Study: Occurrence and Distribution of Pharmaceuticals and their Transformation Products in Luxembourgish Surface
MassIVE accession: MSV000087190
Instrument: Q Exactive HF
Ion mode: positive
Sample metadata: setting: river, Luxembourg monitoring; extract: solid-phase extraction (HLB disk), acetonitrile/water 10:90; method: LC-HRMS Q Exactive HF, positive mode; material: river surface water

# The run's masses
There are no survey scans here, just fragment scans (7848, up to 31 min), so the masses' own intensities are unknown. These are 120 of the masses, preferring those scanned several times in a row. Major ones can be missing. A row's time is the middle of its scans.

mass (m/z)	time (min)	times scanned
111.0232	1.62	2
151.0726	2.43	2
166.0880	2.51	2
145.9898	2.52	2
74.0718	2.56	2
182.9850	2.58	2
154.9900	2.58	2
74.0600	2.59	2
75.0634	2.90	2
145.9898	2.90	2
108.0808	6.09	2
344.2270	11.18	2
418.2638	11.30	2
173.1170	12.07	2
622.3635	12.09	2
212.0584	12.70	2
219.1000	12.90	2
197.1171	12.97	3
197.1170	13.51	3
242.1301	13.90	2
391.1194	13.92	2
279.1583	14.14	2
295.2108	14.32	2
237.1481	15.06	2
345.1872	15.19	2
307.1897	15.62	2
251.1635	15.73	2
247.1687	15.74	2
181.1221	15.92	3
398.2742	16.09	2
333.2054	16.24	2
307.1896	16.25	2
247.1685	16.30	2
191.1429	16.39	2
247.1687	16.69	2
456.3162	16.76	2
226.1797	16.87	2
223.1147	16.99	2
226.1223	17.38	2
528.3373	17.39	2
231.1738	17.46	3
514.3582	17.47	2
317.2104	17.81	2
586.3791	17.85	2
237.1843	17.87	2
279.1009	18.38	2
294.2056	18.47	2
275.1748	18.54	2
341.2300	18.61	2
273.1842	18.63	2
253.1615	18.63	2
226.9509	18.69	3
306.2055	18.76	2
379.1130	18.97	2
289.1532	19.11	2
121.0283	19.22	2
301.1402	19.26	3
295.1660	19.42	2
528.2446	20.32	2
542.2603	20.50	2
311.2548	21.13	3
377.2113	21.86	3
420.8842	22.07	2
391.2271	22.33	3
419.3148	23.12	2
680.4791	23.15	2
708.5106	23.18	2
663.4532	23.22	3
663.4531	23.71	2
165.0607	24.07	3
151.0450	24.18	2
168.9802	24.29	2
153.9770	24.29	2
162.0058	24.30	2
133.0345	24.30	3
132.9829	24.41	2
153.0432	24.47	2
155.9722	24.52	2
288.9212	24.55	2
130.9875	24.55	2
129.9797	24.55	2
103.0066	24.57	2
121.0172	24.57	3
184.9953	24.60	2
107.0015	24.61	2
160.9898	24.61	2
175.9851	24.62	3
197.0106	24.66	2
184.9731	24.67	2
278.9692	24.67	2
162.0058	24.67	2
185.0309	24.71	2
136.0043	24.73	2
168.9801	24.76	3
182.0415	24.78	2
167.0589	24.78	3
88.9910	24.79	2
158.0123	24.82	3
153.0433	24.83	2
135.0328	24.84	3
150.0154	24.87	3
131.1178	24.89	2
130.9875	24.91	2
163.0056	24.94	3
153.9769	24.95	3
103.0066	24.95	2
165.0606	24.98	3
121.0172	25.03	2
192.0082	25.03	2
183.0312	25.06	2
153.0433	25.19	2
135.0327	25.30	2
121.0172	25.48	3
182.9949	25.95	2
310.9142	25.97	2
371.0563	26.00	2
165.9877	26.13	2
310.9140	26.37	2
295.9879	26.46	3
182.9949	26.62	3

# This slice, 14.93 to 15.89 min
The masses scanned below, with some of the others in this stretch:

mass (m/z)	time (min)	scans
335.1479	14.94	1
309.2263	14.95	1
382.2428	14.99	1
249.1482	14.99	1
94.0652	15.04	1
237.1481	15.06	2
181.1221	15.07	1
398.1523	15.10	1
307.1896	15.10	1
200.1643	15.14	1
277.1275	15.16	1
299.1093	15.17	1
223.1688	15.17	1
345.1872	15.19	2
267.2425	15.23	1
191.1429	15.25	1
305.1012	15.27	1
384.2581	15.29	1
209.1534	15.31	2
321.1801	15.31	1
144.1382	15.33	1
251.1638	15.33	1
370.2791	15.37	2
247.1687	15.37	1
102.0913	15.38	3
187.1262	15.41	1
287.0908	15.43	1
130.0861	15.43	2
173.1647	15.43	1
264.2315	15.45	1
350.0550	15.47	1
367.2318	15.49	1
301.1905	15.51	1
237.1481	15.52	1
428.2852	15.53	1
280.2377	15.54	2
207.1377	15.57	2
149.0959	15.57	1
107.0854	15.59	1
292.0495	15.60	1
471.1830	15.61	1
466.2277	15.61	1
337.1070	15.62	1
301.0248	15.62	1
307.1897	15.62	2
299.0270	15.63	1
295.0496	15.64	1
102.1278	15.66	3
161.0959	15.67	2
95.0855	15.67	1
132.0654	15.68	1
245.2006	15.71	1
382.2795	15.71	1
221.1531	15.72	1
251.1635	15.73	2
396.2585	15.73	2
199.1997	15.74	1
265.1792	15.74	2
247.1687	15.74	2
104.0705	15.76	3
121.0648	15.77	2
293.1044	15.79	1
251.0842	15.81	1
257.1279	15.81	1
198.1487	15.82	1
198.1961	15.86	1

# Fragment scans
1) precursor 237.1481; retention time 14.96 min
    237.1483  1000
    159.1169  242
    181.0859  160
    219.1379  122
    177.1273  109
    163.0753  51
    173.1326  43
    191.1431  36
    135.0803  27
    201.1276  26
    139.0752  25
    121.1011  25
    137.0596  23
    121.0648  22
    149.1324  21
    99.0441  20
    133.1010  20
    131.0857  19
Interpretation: Ion C14H21O3+, likely [M+H]+ of C14H20O3; structure open. Confidence 0.89.
Annotated peaks:
  237.1483 C14H21O3+ precursor
  219.1379 C14H19O2+ (H2O lost)
  201.1276 C14H17O+ (2 H2O lost)
  191.1431 C13H19O+ (CH2O2 lost)
  181.0859 C10H13O3+ (C4H8 lost)
  177.1273 C12H17O+ (C2H4O2 lost)
  173.1326 C13H17+ (CH2O2 + H2O lost)
  163.0753 C10H11O2+ (C4H10O lost)
  159.1169 C12H15+ (C2H6O3 lost)
  149.1324 C11H17+ (C3H4O3 lost)
  139.0752 C8H11O2+ (C6H10O lost)
  137.0596 C8H9O2+ (C6H12O lost)
  135.0803 C9H11O+ (C5H10O2 lost)
  133.1010 C10H13+ (C4H8O3 lost)
  131.0857 C10H11+ (C4H10O3 lost)
  121.1011 C9H13+ (C5H8O3 lost)
  121.0648 C8H9O+ (C6H12O2 lost)
  99.0441 C5H7O2+ (C9H14O lost)

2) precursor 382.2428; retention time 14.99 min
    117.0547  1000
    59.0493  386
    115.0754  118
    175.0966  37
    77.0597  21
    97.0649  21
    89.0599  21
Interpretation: Ion C17H36NO8+, likely [M+NH4]+ of C17H32O8; structure open. Confidence 0.93.
Annotated peaks:
  117.0547 C5H9O3+
  115.0754 C6H11O2+
  59.0493 C3H7O+

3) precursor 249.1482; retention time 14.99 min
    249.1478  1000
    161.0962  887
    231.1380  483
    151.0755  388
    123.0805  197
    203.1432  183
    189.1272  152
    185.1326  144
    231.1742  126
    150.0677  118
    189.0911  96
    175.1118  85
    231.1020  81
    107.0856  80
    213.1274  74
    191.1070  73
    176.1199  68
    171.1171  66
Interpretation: Ion C15H21O3+, likely [M+H]+ of C15H20O3; structure open. Confidence 0.92. Likely class: Prenol lipids.
Annotated peaks:
  249.1478 C15H21O3+ precursor
  231.1380 C15H19O2+ (H2O lost)
  213.1274 C15H17O+ (2 H2O lost)
  203.1432 C14H19O+ (CH2O2 lost)
  191.1070 C12H15O2+ (C3H6O lost)
  189.1272 C13H17O+ (C2H4O2 lost)
  189.0911 C12H13O2+ (C3H8O lost)
  185.1326 C14H17+ (CH2O2 + H2O lost)
  175.1118 C12H15O+ (C3H6O2 lost)
  171.1171 C13H15+ (C2H6O3 lost)
  161.0962 C11H13O+ (C4H8O2 lost)
  151.0755 C9H11O2+ (C6H10O lost)
  150.0677 C9H10O2+•
  123.0805 C8H11O+ (C7H10O2 lost)
  107.0856 C8H11+ (C7H10O3 lost)

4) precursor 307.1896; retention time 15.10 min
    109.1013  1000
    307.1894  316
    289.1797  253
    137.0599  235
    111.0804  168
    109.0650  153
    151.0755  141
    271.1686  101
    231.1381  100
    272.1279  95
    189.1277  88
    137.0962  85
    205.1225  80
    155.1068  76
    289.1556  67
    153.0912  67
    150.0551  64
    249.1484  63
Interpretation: Composition C18H27O4+; not identified further. Confidence 1.00.
Annotated peaks:
  307.1894 C18H27O4+ precursor
  289.1797 C18H25O3+ (H2O lost)
  271.1686 C18H23O2+ (2 H2O lost)
  249.1484 C15H21O3+ (C3H6O lost)
  231.1381 C15H19O2+ (C3H8O2 lost)
  205.1225 C13H17O2+ (C5H10O2 lost)
  189.1277 C13H17O+ (C5H10O3 lost)
  155.1068 C9H15O2+ (C9H12O2 lost)
  153.0912 C9H13O2+ (C9H14O2 lost)
  151.0755 C9H11O2+ (C9H16O2 lost)
  137.0962 C9H13O+ (C9H14O3 lost)
  137.0599 C8H9O2+ (C10H18O2 lost)
  111.0804 C7H11O+ (C11H16O3 lost)
  109.1013 C8H13+ (C10H14O4 lost)
  109.0650 C7H9O+ (C11H18O3 lost)

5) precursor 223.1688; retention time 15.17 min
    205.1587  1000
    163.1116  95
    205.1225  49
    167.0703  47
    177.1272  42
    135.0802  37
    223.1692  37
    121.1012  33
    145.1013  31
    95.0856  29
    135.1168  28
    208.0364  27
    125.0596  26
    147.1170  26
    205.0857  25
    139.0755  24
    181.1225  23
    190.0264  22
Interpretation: Composition C14H23O2+; not identified further. Confidence 1.00.
Annotated peaks:
  223.1692 C14H23O2+ precursor
  205.1587 C14H21O+ (H2O lost)
  177.1272 C12H17O+ (C2H6O lost)
  163.1116 C11H15O+ (C3H8O lost)

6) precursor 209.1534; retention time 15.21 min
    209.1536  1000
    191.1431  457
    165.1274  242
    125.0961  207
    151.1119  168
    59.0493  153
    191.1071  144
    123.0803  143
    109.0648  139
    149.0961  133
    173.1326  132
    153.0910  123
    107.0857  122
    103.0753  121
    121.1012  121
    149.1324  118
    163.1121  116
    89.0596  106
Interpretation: Ion C13H21O2+, likely [M+H]+ of C13H20O2; structure open. Confidence 0.92.
Annotated peaks:
  209.1536 C13H21O2+ precursor
  191.1431 C13H19O+ (H2O lost)
  173.1326 C13H17+ (2 H2O lost)
  165.1274 C11H17O+ (C2H4O lost)
  163.1121 C11H15O+ (C2H6O lost)
  153.0910 C9H13O2+ (C4H8 lost)
  151.1119 C10H15O+ (C3H6O lost)
  149.1324 C11H17+ (C2H4O2 lost)
  149.0961 C10H13O+ (C3H8O lost)
  125.0961 C8H13O+ (C5H8O lost)
  123.0803 C8H11O+ (C5H10O lost)
  121.1012 C9H13+ (C4H8O2 lost)
  109.0648 C7H9O+ (C6H12O lost)
  107.0857 C8H11+ (C5H10O2 lost)
  103.0753 C5H11O2+ (C8H10 lost)
  59.0493 C3H7O+ (C10H14O lost)
Chance of each structure for C13H20O2 [M+H]+:
  CC1=CC(=O)CC(C)(C)C1=CCC(C)O 6%
  CC1CC=C2C(C)(C)CC(=O)CC2(C)O1 4%
  something else 90%

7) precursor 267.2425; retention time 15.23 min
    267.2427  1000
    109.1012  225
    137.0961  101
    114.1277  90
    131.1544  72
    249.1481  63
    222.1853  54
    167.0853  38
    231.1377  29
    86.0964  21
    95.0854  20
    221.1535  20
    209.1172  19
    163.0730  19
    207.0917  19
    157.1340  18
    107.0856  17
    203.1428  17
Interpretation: Candidate ion formulas, none certain: C16H31N2O+ 0.41. Losses from the precursor: C2H7N to 222.1853. By mass alone: 157.1340 C8H17N2O+, 131.1544 C7H19N2+, 114.1277 C7H16N+, 109.1012 C8H13+, 107.0856 C8H11+, 95.0854 C7H11+, 86.0964 C5H12N+.

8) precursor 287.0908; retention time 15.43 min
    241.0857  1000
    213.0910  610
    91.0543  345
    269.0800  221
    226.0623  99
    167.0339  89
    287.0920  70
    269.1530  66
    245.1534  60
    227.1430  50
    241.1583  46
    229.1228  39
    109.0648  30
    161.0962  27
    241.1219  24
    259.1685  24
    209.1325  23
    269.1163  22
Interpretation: Ion C16H15O5+, likely [M+H]+ of C16H14O5; structure open. Confidence 0.85.
Annotated peaks:
  287.0920 C16H15O5+ precursor
  269.0800 C16H13O4+ (H2O lost)
  241.0857 C15H13O3+ (CH2O2 lost)
  213.0910 C14H13O2+ (C2H2O3 lost)
  167.0339 C8H7O4+ (C8H8O lost)
  91.0543 C7H7+ (C9H8O5 lost)

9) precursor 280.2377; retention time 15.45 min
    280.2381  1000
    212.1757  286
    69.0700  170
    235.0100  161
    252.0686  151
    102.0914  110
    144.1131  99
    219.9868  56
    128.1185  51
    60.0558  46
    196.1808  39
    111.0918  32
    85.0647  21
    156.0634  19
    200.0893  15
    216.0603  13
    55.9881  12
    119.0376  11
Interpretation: Tentative composition C16H30N3O+. This scan alone may not settle the call. Confidence 0.85.
Annotated peaks:
  280.2381 C16H30N3O+ precursor
  212.1757 C11H22N3O+ (C5H8 lost)
  196.1808 C11H22N3+ (C5H8O lost)
  144.1131 C6H14N3O+ (C10H16 lost)
  128.1185 C6H14N3+ (C10H16O lost)
  111.0918 C6H11N2+ (C10H19NO lost)
  102.0914 C5H12NO+ (C11H18N2 lost)
  85.0647 C5H9O+ (C11H21N3 lost)
  69.0700 C5H9+

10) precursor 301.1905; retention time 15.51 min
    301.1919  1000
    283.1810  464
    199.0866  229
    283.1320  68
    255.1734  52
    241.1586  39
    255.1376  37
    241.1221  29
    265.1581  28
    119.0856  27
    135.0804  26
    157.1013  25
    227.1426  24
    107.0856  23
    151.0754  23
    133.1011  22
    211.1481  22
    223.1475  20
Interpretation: Ion C18H25N2O2+, likely [M+H]+ of C18H24N2O2; structure open. Confidence 0.81.
Annotated peaks:
  301.1919 C18H25N2O2+ precursor
  283.1810 C18H23N2O+ (H2O lost)
  255.1376 C17H19O2+ (CH6N2 lost)
  241.1586 C17H21O+ (CH4N2O lost)
  241.1221 C16H17O2+ (C2H8N2 lost)
  227.1426 C16H19O+ (C2H6N2O lost)
  223.1475 C17H19+ (CH6N2O2 lost)
  211.1481 C16H19+ (C2H6N2O2 lost)
  199.0866 C12H11N2O+ (C6H14O lost)
  157.1013 C12H13+ (C6H12N2O2 lost)
  151.0754 C9H11O2+ (C9H14N2 lost)
  135.0804 C9H11O+ (C9H14N2O lost)
  133.1011 C10H13+ (C8H12N2O2 lost)
  119.0856 C9H11+ (C9H14N2O2 lost)
  107.0856 C8H11+ (C10H14N2O2 lost)

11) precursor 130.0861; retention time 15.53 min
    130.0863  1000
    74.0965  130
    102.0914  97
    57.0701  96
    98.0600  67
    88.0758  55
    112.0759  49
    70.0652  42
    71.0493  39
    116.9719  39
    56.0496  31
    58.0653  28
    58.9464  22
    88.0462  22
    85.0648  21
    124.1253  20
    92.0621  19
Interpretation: Composition C6H12NO2+; not identified further. Confidence 1.00.
Annotated peaks:
  130.0863 C6H12NO2+ precursor
  112.0759 C6H10NO+ (H2O lost)
  102.0914 C5H12NO+ (CO lost)
  98.0600 C5H8NO+ (CH4O lost)
  88.0758 C4H10NO+ (C2H2O lost)
  85.0648 C5H9O+ (CH3NO lost)
  74.0965 C4H12N+ (C2O2 lost)
  71.0493 C4H7O+ (C2H5NO lost)
  70.0652 C4H8N+ (C2H4O2 lost)
  58.0653 C3H8N+ (C3H4O2 lost)
  57.0701 C4H9+ (C2H3NO2 lost)
  56.0496 C3H6N+ (C3H6O2 lost)

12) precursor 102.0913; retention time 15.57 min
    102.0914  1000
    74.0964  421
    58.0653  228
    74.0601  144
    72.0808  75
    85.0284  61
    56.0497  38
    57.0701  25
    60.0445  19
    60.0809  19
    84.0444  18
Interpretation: Composition C5H12NO+; not identified further. Confidence 1.00.
Annotated peaks:
  102.0914 C5H12NO+ precursor
  74.0964 C4H12N+ (CO lost)
  74.0601 C3H8NO+ (C2H4 lost)
  72.0808 C4H10N+ (CH2O lost)
  60.0809 C3H10N+ (C2H2O lost)
  60.0445 C2H6NO+ (C3H6 lost)
  58.0653 C3H8N+ (C2H4O lost)
  57.0701 C4H9+ (CH3NO lost)
  56.0497 C3H6N+ (C2H6O lost)

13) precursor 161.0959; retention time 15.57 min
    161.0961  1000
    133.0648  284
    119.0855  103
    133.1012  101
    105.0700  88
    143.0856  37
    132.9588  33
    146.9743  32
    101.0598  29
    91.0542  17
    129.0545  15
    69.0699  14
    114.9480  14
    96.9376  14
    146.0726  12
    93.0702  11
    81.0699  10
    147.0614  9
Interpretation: Composition C11H13O+; not identified further. Confidence 0.99.
Annotated peaks:
  161.0961 C11H13O+ precursor
  143.0856 C11H11+ (H2O lost)
  133.1012 C10H13+ (CO lost)
  133.0648 C9H9O+ (C2H4 lost)
  119.0855 C9H11+ (C2H2O lost)
  105.0700 C8H9+ (C3H4O lost)
  91.0542 C7H7+ (C4H6O lost)
  69.0699 C5H9+ (C6H4O lost)

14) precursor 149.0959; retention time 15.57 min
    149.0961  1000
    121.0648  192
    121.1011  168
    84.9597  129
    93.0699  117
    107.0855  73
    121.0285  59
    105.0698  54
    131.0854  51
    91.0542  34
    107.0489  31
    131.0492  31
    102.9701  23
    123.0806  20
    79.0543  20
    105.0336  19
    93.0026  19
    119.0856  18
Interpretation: Composition C10H13O+; not identified further. Confidence 1.00.
Annotated peaks:
  149.0961 C10H13O+ precursor
  131.0854 C10H11+ (H2O lost)
  123.0806 C8H11O+ (C2H2 lost)
  121.1011 C9H13+ (CO lost)
  121.0648 C8H9O+ (C2H4 lost)
  119.0856 C9H11+ (CH2O lost)
  107.0855 C8H11+ (C2H2O lost)
  107.0489 C7H7O+ (C3H6 lost)
  105.0698 C8H9+ (C2H4O lost)
  105.0336 C7H5O+ (C3H8 lost)
  93.0699 C7H9+ (C3H4O lost)
  91.0542 C7H7+ (C3H6O lost)
  79.0543 C6H7+ (C4H6O lost)

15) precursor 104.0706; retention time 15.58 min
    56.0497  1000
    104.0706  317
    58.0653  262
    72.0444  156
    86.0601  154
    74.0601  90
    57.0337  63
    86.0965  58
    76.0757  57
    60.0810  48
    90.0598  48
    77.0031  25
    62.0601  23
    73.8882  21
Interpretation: Composition C4H10NO2+; not identified further. Confidence 1.00.
Annotated peaks:
  104.0706 C4H10NO2+ precursor
  86.0601 C4H8NO+ (H2O lost)
  76.0757 C3H10NO+ (CO lost)
  74.0601 C3H8NO+ (CH2O lost)
  72.0444 C3H6NO+ (CH4O lost)
  60.0810 C3H10N+ (CO2 lost)
  58.0653 C3H8N+ (CH2O2 lost)
  57.0337 C3H5O+ (CH5NO lost)
  56.0497 C3H6N+ (CH4O2 lost)

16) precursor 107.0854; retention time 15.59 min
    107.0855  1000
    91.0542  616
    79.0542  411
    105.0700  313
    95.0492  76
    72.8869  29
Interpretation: Composition C8H11+; not identified further. Confidence 1.00.
Annotated peaks:
  107.0855 C8H11+ precursor
  91.0542 C7H7+ (CH4 lost)
  79.0542 C6H7+ (C2H4 lost)
Chance of each structure for C8H12O [M+H-H2O]+:
  2,5-dimethylcyclohexa-2,4-dien-1-ol, CC1=CC=C(C)C(O)C1 7%
  1,5-dimethylcyclohexa-2,4-dien-1-ol, CC1=CC=CC(C)(O)C1 6%
  1,4-dimethylcyclohexa-2,4-dien-1-ol, CC1=CCC(C)(O)C=C1 5%
  something else 82%

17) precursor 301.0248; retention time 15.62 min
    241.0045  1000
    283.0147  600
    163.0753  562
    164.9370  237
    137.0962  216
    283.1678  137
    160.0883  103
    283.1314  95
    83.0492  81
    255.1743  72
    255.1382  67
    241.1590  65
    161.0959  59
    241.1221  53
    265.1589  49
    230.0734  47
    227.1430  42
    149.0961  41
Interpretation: Tentative composition C13H16BrO3+. The selected precursor is its M+2 isotope peak.

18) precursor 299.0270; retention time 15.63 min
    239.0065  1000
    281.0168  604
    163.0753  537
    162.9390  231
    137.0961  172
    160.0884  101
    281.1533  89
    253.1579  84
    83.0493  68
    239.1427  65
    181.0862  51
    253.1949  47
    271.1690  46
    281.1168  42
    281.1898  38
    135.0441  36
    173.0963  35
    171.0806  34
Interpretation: Ion C13H16BrO3+, likely [M+H]+ of C13H15BrO3; structure open. Confidence 0.81.
Annotated peaks:
  281.0168 C13H14BrO2+ (H2O lost)
  239.0065 C11H12BrO+ (C2H4O2 lost)
  181.0862 C10H13O3+ (C3H3Br lost)
  163.0753 C10H11O2+ (C3H5BrO lost)
  162.9390 C4H4BrO2+ (C9H12O lost)
  160.0884 C11H12O+•
  137.0961 C9H13O+ (C4H3BrO2 lost)
  83.0493 C5H7O+

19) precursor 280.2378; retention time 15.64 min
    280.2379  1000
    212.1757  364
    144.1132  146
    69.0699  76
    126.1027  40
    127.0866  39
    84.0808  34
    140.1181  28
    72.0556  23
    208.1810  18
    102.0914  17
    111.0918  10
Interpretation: Composition C16H30N3O+; not identified further. Confidence 0.98.
Annotated peaks:
  280.2379 C16H30N3O+ precursor
  212.1757 C11H22N3O+ (C5H8 lost)
  208.1810 C12H22N3+ (C4H8O lost)
  144.1132 C6H14N3O+ (C10H16 lost)
  140.1181 C7H14N3+ (C9H16O lost)
  127.0866 C6H11N2O+ (C10H19N lost)
  126.1027 C6H12N3+ (C10H18O lost)
  102.0914 C5H12NO+ (C11H18N2 lost)
  84.0808 C5H10N+ (C11H20N2O lost)
  69.0699 C5H9+

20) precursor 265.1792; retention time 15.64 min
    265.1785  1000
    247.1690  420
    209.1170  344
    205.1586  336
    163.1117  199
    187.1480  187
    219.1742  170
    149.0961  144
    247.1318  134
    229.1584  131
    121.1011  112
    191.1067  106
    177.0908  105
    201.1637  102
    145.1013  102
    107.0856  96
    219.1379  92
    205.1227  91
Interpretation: Composition C16H25O3+; not identified further. Confidence 1.00.
Annotated peaks:
  265.1785 C16H25O3+ precursor
  247.1690 C16H23O2+ (H2O lost)
  229.1584 C16H21O+ (2 H2O lost)
  219.1742 C15H23O+ (CH2O2 lost)
  219.1379 C14H19O2+ (C2H6O lost)
  209.1170 C12H17O3+ (C4H8 lost)
  205.1586 C14H21O+ (C2H4O2 lost)
  205.1227 C13H17O2+ (C3H8O lost)
  201.1637 C15H21+ (CH2O2 + H2O lost)
  191.1067 C12H15O2+ (C4H10O lost)
  187.1480 C14H19+ (C2H6O3 lost)
  177.0908 C11H13O2+ (C5H12O lost)
  163.1117 C11H15O+ (C5H10O2 lost)
  149.0961 C10H13O+ (C6H12O2 lost)
  145.1013 C11H13+ (C5H12O3 lost)
  121.1011 C9H13+ (C7H12O3 lost)
  107.0856 C8H11+ (C8H14O3 lost)
Chance of each structure for C16H24O3 [M+H]+:
  dinor-OPDA, CCC=CCC1C(=O)C=CC1CCCCCC(=O)O 10%
  something else 90%

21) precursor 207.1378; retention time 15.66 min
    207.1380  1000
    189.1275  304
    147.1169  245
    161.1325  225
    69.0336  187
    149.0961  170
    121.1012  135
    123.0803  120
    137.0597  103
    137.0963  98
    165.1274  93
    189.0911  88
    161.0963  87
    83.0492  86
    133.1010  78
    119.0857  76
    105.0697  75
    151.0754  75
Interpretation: Composition C13H19O2+; not identified further. Confidence 1.00.
Annotated peaks:
  207.1380 C13H19O2+ precursor
  189.1275 C13H17O+ (H2O lost)
  165.1274 C11H17O+ (C2H2O lost)
  161.1325 C12H17+ (CH2O2 lost)
  161.0963 C11H13O+ (C2H6O lost)
  151.0754 C9H11O2+ (C4H8 lost)
  149.0961 C10H13O+ (C3H6O lost)
  147.1169 C11H15+ (C2H4O2 lost)
  137.0963 C9H13O+ (C4H6O lost)
  137.0597 C8H9O2+ (C5H10 lost)
  133.1010 C10H13+ (C3H6O2 lost)
  123.0803 C8H11O+ (C5H8O lost)
  121.1012 C9H13+ (C4H6O2 lost)
  119.0857 C9H11+ (C4H8O2 lost)
  105.0697 C8H9+ (C5H10O2 lost)
  83.0492 C5H7O+ (C8H12O lost)
  69.0336 C4H5O+ (C9H14O lost)

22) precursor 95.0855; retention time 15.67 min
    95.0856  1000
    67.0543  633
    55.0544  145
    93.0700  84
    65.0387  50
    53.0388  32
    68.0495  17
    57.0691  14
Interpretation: Composition C7H11+; not identified further. Confidence 1.00.
Annotated peaks:
  95.0856 C7H11+ precursor
  67.0543 C5H7+ (C2H4 lost)
  65.0387 C5H5+ (C2H6 lost)
  55.0544 C4H7+ (C3H4 lost)
  53.0388 C4H5+ (C3H6 lost)

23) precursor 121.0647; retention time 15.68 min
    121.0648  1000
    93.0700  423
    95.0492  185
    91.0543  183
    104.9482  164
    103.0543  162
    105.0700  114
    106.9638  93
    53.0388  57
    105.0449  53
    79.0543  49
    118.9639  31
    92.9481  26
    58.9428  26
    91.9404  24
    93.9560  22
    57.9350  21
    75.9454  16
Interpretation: Composition C8H9O+; not identified further. Confidence 1.00.
Annotated peaks:
  121.0648 C8H9O+ precursor
  103.0543 C8H7+ (H2O lost)
  95.0492 C6H7O+ (C2H2 lost)
  93.0700 C7H9+ (CO lost)
  91.0543 C7H7+ (CH2O lost)
  79.0543 C6H7+ (C2H2O lost)
  53.0388 C4H5+ (C4H4O lost)

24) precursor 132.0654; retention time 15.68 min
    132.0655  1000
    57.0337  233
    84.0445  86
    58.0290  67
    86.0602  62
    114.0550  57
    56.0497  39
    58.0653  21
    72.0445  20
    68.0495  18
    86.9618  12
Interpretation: Ion C5H10NO3+, likely [M+H]+ of C5H9NO3; structure open. Confidence 0.72.
Annotated peaks:
  132.0655 C5H10NO3+ precursor
  114.0550 C5H8NO2+ (H2O lost)
  86.0602 C4H8NO+ (CH2O2 lost)
  84.0445 C4H6NO+ (CH4O2 lost)
  72.0445 C3H6NO+ (C2H4O2 lost)
  68.0495 C4H6N+ (CH2O2 + H2O lost)
  58.0653 C3H8N+ (C2H2O3 lost)
  58.0290 C2H4NO+ (C3H6O2 lost)
  57.0337 C3H5O+ (C2H5NO2 lost)
  56.0497 C3H6N+ (C2H4O3 lost)

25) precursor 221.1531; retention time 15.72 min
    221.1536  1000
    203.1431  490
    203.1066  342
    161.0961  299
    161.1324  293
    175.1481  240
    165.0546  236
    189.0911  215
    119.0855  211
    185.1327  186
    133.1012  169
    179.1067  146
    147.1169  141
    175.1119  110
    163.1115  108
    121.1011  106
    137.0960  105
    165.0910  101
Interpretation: Composition C14H21O2+; not identified further. Confidence 1.00.
Annotated peaks:
  221.1536 C14H21O2+ precursor
  203.1431 C14H19O+ (H2O lost)
  185.1327 C14H17+ (2 H2O lost)
  179.1067 C11H15O2+ (C3H6 lost)
  175.1481 C13H19+ (CH2O2 lost)
  175.1119 C12H15O+ (C2H6O lost)
  165.0910 C10H13O2+ (C4H8 lost)
  163.1115 C11H15O+ (C3H6O lost)
  161.1324 C12H17+ (C2H4O2 lost)
  161.0961 C11H13O+ (C3H8O lost)
  147.1169 C11H15+ (C3H6O2 lost)
  137.0960 C9H13O+ (C5H8O lost)
  133.1012 C10H13+ (C4H8O2 lost)
  121.1011 C9H13+ (C5H8O2 lost)
  119.0855 C9H11+ (C5H10O2 lost)

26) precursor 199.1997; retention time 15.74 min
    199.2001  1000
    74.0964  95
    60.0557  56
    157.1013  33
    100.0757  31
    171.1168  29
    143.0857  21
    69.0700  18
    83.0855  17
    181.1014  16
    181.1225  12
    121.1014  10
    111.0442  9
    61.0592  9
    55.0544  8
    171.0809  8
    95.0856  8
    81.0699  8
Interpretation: No annotation.

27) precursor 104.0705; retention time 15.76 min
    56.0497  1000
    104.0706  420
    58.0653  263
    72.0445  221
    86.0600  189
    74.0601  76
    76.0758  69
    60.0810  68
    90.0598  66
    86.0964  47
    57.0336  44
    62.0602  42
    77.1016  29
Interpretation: Composition C4H10NO2+; not identified further. Confidence 1.00.
Annotated peaks:
  104.0706 C4H10NO2+ precursor
  86.0600 C4H8NO+ (H2O lost)
  76.0758 C3H10NO+ (CO lost)
  74.0601 C3H8NO+ (CH2O lost)
  72.0445 C3H6NO+ (CH4O lost)
  62.0602 C2H8NO+ (C2H2O lost)
  60.0810 C3H10N+ (CO2 lost)
  58.0653 C3H8N+ (CH2O2 lost)
  57.0336 C3H5O+ (CH5NO lost)
  56.0497 C3H6N+ (CH4O2 lost)

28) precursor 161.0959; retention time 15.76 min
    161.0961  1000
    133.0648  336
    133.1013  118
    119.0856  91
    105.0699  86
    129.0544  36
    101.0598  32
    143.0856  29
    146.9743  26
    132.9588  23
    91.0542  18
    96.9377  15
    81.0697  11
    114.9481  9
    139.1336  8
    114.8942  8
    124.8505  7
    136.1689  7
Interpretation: Composition C11H13O+; not identified further. Confidence 1.00.
Annotated peaks:
  161.0961 C11H13O+ precursor
  143.0856 C11H11+ (H2O lost)
  133.1013 C10H13+ (CO lost)
  133.0648 C9H9O+ (C2H4 lost)
  119.0856 C9H11+ (C2H2O lost)
  105.0699 C8H9+ (C3H4O lost)
  91.0542 C7H7+ (C4H6O lost)

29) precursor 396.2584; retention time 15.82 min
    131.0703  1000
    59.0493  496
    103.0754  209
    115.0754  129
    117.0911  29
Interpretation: Ion C18H38NO8+, likely [M+NH4]+ of C18H34O8; structure open. Confidence 0.93.
Annotated peaks:
  131.0703 C6H11O3+
  115.0754 C6H11O2+
  103.0754 C5H11O2+
  59.0493 C3H7O+

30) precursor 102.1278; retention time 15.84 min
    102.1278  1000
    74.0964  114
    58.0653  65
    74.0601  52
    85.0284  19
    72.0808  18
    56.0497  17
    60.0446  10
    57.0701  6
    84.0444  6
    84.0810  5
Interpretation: Ion C6H16N+, likely [M+H]+ of C6H15N; structure open. Confidence 0.97. Likely class: Organonitrogen compounds.
Annotated peaks:
  102.1278 C6H16N+ precursor
  74.0964 C4H12N+ (C2H4 lost)
  72.0808 C4H10N+ (C2H6 lost)
  58.0653 C3H8N+ (C3H8 lost)
  57.0701 C4H9+ (C2H7N lost)
Chance of each structure for C6H15N [M+H]+:
  Triethylamine, CCN(CC)CC 34%
  something else 66%

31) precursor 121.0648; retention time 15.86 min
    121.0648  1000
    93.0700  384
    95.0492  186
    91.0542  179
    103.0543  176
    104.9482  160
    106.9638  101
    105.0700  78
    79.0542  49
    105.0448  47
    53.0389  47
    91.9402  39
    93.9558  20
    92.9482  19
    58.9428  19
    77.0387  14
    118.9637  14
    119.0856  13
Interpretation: Composition C8H9O+; not identified further. Confidence 1.00.
Annotated peaks:
  121.0648 C8H9O+ precursor
  103.0543 C8H7+ (H2O lost)
  95.0492 C6H7O+ (C2H2 lost)
  93.0700 C7H9+ (CO lost)
  91.0542 C7H7+ (CH2O lost)
  79.0542 C6H7+ (C2H2O lost)
  53.0389 C4H5+ (C4H4O lost)

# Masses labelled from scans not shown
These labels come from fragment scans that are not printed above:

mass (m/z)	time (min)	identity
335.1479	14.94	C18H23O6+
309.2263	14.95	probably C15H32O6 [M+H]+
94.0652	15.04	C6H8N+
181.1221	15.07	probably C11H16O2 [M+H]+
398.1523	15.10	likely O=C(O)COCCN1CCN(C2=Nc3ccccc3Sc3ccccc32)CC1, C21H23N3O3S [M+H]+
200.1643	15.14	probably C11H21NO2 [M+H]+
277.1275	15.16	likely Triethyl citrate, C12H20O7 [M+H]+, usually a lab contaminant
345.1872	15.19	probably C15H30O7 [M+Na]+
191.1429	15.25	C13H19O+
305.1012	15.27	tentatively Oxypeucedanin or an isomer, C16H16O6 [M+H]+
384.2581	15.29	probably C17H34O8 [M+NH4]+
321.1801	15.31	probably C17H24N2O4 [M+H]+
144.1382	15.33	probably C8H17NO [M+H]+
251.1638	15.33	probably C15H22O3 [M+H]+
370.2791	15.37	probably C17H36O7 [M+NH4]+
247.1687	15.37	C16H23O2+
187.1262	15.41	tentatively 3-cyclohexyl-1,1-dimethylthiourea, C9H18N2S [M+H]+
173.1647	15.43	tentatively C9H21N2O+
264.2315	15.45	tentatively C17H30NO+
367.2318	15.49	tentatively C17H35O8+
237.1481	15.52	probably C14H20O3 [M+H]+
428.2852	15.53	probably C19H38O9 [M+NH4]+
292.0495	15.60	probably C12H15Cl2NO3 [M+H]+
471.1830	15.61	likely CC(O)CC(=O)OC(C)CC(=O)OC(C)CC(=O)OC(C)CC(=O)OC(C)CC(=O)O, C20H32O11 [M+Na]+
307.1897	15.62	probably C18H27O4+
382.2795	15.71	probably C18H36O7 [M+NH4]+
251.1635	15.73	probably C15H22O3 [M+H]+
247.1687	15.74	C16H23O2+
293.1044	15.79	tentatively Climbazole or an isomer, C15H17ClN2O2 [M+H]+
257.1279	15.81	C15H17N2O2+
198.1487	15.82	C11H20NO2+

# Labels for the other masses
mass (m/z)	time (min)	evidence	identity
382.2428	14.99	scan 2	probably C17H32O8 [M+NH4]+
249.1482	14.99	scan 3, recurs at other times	probably C15H20O3 [M+H]+ (perhaps background, or a peak's tail)
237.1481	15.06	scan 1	probably C14H20O3 [M+H]+
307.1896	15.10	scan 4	C18H27O4+
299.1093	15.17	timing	probably [M+Na]+ of the molecule that gives 277.1275 (likely Triethyl citrate), usually a lab contaminant
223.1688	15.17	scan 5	C14H23O2+
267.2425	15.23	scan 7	unknown
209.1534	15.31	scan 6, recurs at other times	probably C13H20O2 [M+H]+ (perhaps background, or a peak's tail)
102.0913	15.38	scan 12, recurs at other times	C5H12NO+ (perhaps background, or a peak's tail)
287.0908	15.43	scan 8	probably C16H14O5 [M+H]+
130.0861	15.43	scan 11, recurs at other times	C6H12NO2+ (perhaps background, or a peak's tail)
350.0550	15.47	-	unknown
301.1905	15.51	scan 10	probably C18H24N2O2 [M+H]+
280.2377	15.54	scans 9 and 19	tentatively C16H30N3O+
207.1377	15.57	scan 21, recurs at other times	C13H19O2+ (perhaps background, or a peak's tail)
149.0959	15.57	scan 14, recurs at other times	C10H13O+ (perhaps background, or a peak's tail)
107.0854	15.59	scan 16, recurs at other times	C8H11+ (perhaps background, or a peak's tail)
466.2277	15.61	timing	probably [M+NH4]+ of the molecule that gives 471.1830 (C20H32O11)
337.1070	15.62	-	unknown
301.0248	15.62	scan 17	perhaps an isotope peak of C13H16BrO3+
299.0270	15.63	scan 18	probably C13H15BrO3 [M+H]+
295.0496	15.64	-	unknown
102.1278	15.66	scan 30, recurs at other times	probably C6H15N [M+H]+ (perhaps background, or a peak's tail)
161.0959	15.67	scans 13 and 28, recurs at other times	C11H13O+ (perhaps background, or a peak's tail)
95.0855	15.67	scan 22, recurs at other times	C7H11+ (perhaps background, or a peak's tail)
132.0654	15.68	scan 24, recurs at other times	probably C5H9NO3 [M+H]+ (perhaps background, or a peak's tail)
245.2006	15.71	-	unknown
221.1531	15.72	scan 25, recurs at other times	C14H21O2+ (perhaps background, or a peak's tail)
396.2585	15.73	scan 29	probably C18H34O8 [M+NH4]+
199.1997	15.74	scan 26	unknown
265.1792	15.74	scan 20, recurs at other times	C16H25O3+ (perhaps background, or a peak's tail)
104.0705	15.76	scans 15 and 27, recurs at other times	C4H10NO2+ (perhaps background, or a peak's tail)
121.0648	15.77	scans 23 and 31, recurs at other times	C8H9O+ (perhaps background, or a peak's tail)
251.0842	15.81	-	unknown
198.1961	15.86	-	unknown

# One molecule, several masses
- At 15.16 min, 2 masses probably come from one molecule, likely Triethyl citrate (C12H20O7), usually a lab contaminant: 277.1275 [M+H]+ and 299.1093 [M+Na]+.
- At 15.61 min, 2 masses probably come from one molecule, likely CC(O)CC(=O)OC(C)CC(=O)OC(C)CC(=O)OC(C)CC(=O)OC(C)CC(=O)O (C20H32O11): 471.1830 [M+Na]+ and 466.2277 [M+NH4]+.